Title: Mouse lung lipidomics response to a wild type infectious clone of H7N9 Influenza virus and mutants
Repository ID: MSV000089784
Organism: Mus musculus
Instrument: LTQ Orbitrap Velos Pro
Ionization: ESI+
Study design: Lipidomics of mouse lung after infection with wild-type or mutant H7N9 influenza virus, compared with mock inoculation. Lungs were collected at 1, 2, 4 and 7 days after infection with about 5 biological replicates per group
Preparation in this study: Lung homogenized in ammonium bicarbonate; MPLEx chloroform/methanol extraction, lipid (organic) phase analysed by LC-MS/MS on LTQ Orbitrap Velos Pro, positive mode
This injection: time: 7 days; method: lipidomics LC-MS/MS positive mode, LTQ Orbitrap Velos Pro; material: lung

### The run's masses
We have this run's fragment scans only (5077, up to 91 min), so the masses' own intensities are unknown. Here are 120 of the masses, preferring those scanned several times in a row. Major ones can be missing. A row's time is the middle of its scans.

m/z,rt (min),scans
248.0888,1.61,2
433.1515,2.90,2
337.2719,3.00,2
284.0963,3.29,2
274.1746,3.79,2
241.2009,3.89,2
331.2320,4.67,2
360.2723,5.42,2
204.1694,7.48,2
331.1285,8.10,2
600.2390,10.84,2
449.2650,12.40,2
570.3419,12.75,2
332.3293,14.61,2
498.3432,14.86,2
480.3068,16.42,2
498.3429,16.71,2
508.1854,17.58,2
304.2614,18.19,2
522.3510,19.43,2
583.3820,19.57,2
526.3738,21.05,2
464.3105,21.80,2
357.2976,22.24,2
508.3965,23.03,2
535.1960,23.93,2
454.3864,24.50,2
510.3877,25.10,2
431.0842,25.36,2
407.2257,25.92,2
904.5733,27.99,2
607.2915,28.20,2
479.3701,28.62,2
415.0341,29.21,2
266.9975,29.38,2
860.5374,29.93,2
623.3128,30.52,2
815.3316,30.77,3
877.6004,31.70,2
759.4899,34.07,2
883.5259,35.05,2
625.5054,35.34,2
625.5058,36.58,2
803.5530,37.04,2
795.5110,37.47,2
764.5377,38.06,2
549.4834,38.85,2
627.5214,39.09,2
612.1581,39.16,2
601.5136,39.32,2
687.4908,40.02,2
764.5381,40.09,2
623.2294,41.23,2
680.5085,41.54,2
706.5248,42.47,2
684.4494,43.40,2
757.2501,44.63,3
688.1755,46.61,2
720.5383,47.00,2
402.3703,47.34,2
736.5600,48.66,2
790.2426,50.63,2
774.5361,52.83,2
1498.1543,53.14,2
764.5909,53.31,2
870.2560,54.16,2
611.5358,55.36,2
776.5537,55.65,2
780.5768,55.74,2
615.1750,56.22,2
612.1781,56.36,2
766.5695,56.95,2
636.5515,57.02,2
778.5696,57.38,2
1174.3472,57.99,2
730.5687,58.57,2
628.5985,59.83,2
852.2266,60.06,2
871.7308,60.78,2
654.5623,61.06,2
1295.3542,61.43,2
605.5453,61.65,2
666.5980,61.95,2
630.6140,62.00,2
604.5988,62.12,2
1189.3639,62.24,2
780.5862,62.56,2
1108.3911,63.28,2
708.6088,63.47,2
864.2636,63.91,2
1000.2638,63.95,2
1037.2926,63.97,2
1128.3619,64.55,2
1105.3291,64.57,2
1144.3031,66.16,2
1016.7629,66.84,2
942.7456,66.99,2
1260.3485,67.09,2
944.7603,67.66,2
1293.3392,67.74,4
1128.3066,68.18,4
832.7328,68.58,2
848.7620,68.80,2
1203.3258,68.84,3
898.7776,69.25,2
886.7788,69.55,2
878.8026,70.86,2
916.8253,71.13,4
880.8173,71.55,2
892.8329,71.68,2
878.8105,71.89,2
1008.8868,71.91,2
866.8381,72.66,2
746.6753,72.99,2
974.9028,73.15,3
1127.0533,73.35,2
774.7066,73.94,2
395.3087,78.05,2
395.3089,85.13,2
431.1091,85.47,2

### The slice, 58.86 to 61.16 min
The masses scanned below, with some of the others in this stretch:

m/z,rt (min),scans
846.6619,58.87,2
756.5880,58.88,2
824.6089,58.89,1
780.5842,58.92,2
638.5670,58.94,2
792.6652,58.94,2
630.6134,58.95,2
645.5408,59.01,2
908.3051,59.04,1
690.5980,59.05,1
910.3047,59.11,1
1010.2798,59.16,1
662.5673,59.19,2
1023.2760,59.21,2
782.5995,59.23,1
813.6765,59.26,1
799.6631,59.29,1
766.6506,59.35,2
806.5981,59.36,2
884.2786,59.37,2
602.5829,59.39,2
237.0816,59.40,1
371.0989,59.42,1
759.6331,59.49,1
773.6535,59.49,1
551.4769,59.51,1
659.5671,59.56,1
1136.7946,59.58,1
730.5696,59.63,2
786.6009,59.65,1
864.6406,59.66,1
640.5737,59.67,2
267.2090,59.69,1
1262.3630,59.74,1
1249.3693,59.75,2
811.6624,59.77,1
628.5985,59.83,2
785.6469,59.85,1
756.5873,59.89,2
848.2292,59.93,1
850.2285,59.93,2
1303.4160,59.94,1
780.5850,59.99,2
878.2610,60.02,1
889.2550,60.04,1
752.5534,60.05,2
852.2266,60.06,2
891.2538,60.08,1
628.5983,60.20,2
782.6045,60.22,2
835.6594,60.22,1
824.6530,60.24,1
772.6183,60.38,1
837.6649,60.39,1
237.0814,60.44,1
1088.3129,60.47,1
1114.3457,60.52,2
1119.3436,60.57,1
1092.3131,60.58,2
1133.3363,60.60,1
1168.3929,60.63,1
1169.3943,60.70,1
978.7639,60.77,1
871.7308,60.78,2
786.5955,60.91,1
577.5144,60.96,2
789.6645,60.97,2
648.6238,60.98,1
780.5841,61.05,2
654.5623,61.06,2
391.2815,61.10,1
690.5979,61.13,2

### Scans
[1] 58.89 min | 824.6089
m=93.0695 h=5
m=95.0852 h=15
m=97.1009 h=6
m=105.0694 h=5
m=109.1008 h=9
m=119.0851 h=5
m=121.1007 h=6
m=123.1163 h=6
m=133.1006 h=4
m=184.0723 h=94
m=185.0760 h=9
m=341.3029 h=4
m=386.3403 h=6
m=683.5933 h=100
The ion is C47H87NO8P+. Estimated probability 0.99.
Peak formulas, by exact mass:
  93.0695 C7H9+
  95.0852 C7H11+
  97.1009 C7H13+
  105.0694 C8H9+
  109.1008 C8H13+
  119.0851 C9H11+
  121.1007 C9H13+
  123.1163 C9H15+
  133.1006 C10H13+
  184.0723 C5H15NO4P+
  341.3029 C21H41O3+
  386.3403 C26H44NO+
  683.5933 C45H79O4+

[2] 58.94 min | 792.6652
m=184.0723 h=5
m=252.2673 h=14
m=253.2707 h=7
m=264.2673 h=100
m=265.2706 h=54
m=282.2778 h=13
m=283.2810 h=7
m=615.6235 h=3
Likely formula C48H91NO8 ([M+H-H2O]+, ion C48H90NO7+). Estimated probability 0.98.
Peak formulas, by exact mass:
  252.2673 C17H34N+
  264.2673 C18H34N+
  282.2778 C18H36NO+

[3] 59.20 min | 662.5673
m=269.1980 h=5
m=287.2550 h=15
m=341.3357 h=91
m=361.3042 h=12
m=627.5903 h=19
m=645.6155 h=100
The ion is C41H76NO5+. This scan alone may not settle the call. Some main peaks are unassigned, so the spectrum may be mixed.

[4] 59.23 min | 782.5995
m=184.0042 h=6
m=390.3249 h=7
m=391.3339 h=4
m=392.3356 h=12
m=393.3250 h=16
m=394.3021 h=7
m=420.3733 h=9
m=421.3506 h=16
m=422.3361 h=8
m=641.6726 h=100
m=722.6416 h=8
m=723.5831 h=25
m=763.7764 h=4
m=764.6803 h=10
Ion formula probably C45H85NO7P+. Some main peaks are unassigned, so the spectrum may be mixed.

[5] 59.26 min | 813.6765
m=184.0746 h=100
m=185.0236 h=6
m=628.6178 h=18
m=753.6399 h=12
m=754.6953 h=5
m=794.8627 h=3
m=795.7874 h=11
Probably SM 42:2;O2, C47H93N2O6P, as [M+H]+. Estimated probability 0.74.

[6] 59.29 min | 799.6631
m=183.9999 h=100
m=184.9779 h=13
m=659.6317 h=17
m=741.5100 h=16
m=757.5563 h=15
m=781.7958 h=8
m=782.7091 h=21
Tentatively the lipid PE-Cer 44:1;O3 (C46H93N2O7P, [M+H-H2O]+). Estimated probability 0.52.
Peak formulas, by exact mass:
  183.9999 C3H7NO6P+

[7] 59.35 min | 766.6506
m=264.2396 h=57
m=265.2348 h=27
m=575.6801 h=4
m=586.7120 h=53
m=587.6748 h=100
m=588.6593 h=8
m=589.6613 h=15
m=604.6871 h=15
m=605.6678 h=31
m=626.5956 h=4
The ion is C46H88NO7+. This scan alone may not settle the call. Some main peaks are unassigned, so the spectrum may be mixed.

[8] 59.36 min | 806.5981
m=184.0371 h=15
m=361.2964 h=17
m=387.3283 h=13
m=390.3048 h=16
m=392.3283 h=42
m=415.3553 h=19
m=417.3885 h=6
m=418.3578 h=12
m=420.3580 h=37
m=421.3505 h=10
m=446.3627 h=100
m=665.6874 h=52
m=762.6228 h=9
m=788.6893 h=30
Ion formula probably C47H85NO7P+. This scan alone may not settle the call.

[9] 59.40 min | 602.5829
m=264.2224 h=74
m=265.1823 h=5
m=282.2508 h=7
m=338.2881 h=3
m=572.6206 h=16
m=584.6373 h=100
The ion is C40H76NO2+. This scan alone may not settle the call. Some main peaks are unassigned, so the spectrum may be mixed.

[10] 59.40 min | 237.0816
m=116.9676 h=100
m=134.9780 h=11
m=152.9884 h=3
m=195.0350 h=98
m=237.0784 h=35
Reads as inorganic or metal-containing ion. Estimated probability 0.93.

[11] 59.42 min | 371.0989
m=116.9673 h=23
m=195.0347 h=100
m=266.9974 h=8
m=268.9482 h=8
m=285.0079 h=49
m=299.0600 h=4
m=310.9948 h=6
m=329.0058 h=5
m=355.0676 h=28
Reads as siloxane background ion. Estimated probability 0.95.

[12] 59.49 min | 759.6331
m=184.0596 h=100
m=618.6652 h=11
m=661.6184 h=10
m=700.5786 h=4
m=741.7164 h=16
Ion formula probably C43H88N2O6P+. This scan alone may not settle the call.

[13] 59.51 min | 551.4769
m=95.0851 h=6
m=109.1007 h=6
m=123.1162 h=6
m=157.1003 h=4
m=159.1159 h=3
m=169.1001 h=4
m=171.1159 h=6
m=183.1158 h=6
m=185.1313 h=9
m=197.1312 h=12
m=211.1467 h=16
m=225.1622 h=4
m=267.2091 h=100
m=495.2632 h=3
Ion formula probably C38H63O2+. Estimated probability 0.55.
Peak formulas, by exact mass:
  95.0851 C7H11+
  109.1007 C8H13+
  123.1162 C9H15+
  171.1159 C13H15+
  183.1158 C14H15+
  185.1313 C14H17+
  197.1312 C15H17+
  211.1467 C16H19+
  267.2091 C20H27+
Ranked candidates for C38H62O2 [M+H]+:
  18% CCCCCCCCCCCCCCCCCC(=O)OCC=C(C)C=CC=C(C)C=CC1=C(C)C=CCC1(C)C (in silico)
  82% none of these

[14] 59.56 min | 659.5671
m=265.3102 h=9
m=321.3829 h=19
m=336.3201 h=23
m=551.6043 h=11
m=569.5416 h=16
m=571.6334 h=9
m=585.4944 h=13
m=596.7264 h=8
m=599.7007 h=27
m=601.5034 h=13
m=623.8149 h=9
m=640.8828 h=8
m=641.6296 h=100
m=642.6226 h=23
Reads as inorganic or metal-containing ion. Estimated probability 0.65.

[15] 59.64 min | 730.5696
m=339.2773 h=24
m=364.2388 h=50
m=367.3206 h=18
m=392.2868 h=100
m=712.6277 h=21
The ion is C41H81NO7P+.

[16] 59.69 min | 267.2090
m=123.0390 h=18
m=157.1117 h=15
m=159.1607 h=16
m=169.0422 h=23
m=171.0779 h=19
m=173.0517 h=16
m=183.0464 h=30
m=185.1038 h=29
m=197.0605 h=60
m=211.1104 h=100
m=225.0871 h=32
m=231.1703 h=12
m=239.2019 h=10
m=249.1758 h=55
The ion is C20H27+. This scan alone may not settle the call. Some main peaks are unassigned, so the spectrum may be mixed.

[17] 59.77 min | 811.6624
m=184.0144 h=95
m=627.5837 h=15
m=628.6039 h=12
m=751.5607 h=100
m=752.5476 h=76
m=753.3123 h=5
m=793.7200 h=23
Ion formula probably C47H92N2O6P+. Another ion of the same compound would help confirm this. Some main peaks are unassigned, so the spectrum may be mixed.

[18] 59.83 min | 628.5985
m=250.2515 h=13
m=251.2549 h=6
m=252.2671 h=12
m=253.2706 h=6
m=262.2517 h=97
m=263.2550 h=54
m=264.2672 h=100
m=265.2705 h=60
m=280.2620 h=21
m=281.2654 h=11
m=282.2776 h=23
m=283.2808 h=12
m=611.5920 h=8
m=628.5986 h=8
Fragments are those of a ceramide. Mass fits Cer 42:3;O2, C42H79NO3, as [M+H-H2O]+.
Peak formulas, by exact mass:
  250.2515 C17H32N+
  252.2671 C17H34N+
  262.2517 C18H32N+
  264.2672 C18H34N+
  280.2620 C18H34NO+
  282.2776 C18H36NO+
  628.5986 precursor

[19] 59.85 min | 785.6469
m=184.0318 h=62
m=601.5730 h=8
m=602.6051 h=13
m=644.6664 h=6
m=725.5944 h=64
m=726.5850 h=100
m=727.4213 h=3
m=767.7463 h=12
The ion is C45H90N2O6P+.

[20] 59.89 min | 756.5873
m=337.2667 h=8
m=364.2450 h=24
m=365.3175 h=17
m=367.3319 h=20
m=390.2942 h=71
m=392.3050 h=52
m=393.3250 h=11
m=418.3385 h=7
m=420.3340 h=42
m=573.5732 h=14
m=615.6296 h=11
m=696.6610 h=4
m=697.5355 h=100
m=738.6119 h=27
Ion formula probably C43H83NO7P+. This scan alone may not settle the call. Estimated probability 0.66.
Peak formulas, by exact mass:
  364.2450 C21H34NO4+
  697.5355 C40H76NO6P+•

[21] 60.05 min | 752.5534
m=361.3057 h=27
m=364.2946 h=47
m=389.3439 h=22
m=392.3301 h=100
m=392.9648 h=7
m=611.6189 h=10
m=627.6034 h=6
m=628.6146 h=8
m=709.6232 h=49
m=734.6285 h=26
Ion formula probably C43H79NO7P+. Estimated probability 0.76. Likely class: Glycerophospholipids.
Peak formulas, by exact mass:
  364.2946 C19H43NO3P+
  392.3301 C28H42N+

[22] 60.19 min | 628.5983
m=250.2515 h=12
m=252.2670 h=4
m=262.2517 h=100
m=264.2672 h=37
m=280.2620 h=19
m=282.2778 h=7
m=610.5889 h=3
Lipid: Cer 42:3;O2 (C42H79NO3, [M+H-H2O]+).
Peak formulas, by exact mass:
  250.2515 C17H32N+
  262.2517 C18H32N+
  264.2672 C18H34N+
  280.2620 C18H34NO+
  282.2778 C18H36NO+

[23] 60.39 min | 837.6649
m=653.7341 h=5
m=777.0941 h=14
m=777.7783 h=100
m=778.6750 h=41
Ion formula probably C47H93N2NaO6P+. What was isolated is the M+2 isotope of that ion.

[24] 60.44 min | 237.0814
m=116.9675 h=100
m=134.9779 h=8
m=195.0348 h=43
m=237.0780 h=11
Reads as inorganic or metal-containing ion. Estimated probability 0.93.

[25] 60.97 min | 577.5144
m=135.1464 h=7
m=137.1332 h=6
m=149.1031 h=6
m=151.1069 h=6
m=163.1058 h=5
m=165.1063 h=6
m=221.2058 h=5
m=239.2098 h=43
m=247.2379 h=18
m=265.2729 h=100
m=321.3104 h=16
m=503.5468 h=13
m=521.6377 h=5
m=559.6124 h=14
The ion is C37H69O4+. This scan alone may not settle the call.

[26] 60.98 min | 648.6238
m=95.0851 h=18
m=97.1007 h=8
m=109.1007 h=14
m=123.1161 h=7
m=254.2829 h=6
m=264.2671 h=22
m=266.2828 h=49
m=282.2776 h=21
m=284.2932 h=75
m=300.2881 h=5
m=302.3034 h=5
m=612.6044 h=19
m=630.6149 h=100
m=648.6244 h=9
Likely formula C42H81NO3 ([M+H]+, ion C42H82NO3+). Estimated probability 0.97.
Peak formulas, by exact mass:
  95.0851 C7H11+
  97.1007 C7H13+
  109.1007 C8H13+
  123.1161 C9H15+
  254.2829 C17H36N+
  264.2671 C18H34N+
  266.2828 C18H36N+
  282.2776 C18H36NO+
  284.2932 C18H38NO+
  300.2881 C18H38NO2+
  302.3034 C18H40NO2+
  612.6044 C42H78NO+
  630.6149 C42H80NO2+
  648.6244 precursor

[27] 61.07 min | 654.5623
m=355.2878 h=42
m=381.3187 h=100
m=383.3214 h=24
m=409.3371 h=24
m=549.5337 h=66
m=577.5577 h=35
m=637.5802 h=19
The ion is C39H76NO6+. This scan alone may not settle the call.

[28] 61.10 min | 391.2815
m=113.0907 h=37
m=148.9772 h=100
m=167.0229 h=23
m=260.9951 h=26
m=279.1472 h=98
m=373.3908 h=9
Ion formula probably C24H39O4+. This scan alone may not settle the call. Some main peaks are unassigned, so the spectrum may be mixed.

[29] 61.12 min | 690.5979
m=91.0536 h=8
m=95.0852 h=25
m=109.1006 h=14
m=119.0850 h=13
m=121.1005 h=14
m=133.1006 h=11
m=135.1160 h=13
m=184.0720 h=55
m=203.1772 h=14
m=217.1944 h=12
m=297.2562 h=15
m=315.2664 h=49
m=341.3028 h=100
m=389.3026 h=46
[M+NH4]+ of DG 18:0_22:4, C43H76O5 (rule-based lipid annotation).
Peak formulas, by exact mass:
  91.0536 C7H7+
  95.0852 C7H11+
  109.1006 C8H13+
  119.0850 C9H11+
  121.1005 C9H13+
  133.1006 C10H13+
  135.1160 C10H15+
  217.1944 C16H25+
  297.2562 C22H33+
  315.2664 C22H35O+
  341.3028 C21H41O3+
  389.3026 C25H41O3+

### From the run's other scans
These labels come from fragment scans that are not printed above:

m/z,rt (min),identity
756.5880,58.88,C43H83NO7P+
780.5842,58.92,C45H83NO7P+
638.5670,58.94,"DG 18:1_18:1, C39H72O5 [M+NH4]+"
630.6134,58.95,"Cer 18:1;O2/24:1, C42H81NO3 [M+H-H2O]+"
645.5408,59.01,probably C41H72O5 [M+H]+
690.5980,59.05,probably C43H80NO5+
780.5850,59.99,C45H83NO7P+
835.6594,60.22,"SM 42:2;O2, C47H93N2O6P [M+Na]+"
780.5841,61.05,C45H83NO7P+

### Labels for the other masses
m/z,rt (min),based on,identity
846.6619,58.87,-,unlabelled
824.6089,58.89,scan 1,C47H87NO8P+
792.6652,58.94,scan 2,probably C48H91NO8 [M+H-H2O]+
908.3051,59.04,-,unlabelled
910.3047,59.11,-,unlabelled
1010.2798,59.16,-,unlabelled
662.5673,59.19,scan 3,probably C41H76NO5+ (the spectrum may be mixed)
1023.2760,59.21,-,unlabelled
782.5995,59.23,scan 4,tentatively C45H85NO7P+ (the spectrum may be mixed)
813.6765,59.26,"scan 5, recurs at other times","likely SM 42:2;O2, C47H93N2O6P [M+H]+ (perhaps background, or a peak's tail)"
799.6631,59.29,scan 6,"tentatively PE-Cer 44:1;O3, C46H93N2O7P [M+H-H2O]+"
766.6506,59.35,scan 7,probably C46H88NO7+ (the spectrum may be mixed)
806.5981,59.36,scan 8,tentatively C47H85NO7P+
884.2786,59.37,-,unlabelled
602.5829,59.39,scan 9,probably C40H76NO2+ (the spectrum may be mixed)
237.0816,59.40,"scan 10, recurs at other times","probably an inorganic or metal-containing ion (perhaps background, or a peak's tail)"
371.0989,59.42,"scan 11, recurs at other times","probably a siloxane background ion (perhaps background, or a peak's tail)"
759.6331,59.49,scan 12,tentatively C43H88N2O6P+
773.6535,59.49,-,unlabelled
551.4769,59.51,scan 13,tentatively C38H63O2+
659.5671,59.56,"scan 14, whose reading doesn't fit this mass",unlabelled
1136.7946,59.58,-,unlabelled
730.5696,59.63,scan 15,probably C41H81NO7P+
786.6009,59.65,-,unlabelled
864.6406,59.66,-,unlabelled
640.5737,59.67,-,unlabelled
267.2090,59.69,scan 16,probably C20H27+ (the spectrum may be mixed)
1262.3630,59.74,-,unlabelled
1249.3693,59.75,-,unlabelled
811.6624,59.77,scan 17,tentatively C47H92N2O6P+ (the spectrum may be mixed)
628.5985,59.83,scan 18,"Cer 42:3;O2, C42H79NO3 [M+H-H2O]+"
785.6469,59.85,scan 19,probably C45H90N2O6P+
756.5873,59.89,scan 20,tentatively C43H83NO7P+
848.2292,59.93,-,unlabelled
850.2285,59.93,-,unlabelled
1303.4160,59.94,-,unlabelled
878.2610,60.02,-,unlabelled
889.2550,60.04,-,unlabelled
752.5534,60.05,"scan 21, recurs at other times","tentatively C43H79NO7P+ (perhaps background, or a peak's tail)"
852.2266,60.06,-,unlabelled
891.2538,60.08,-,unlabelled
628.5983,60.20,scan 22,"Cer 42:3;O2, C42H79NO3 [M+H-H2O]+"
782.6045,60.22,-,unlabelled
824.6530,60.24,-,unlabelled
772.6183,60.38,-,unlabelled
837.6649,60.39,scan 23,perhaps an isotope peak of C47H93N2NaO6P+
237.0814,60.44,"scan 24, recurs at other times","probably an inorganic or metal-containing ion (perhaps background, or a peak's tail)"
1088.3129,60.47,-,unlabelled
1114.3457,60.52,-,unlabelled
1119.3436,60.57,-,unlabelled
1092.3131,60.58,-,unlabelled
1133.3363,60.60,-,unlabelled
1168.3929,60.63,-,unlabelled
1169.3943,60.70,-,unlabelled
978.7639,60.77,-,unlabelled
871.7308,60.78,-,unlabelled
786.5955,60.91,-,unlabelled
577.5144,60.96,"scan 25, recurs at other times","probably C37H69O4+ (perhaps background, or a peak's tail)"
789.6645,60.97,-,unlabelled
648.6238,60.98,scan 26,probably C42H81NO3 [M+H]+
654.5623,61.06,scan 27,probably C39H76NO6+
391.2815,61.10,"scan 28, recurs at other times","tentatively C24H39O4+ (the spectrum may be mixed) (perhaps background, or a peak's tail)"
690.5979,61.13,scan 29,"DG 18:0_22:4, C43H76O5 [M+NH4]+"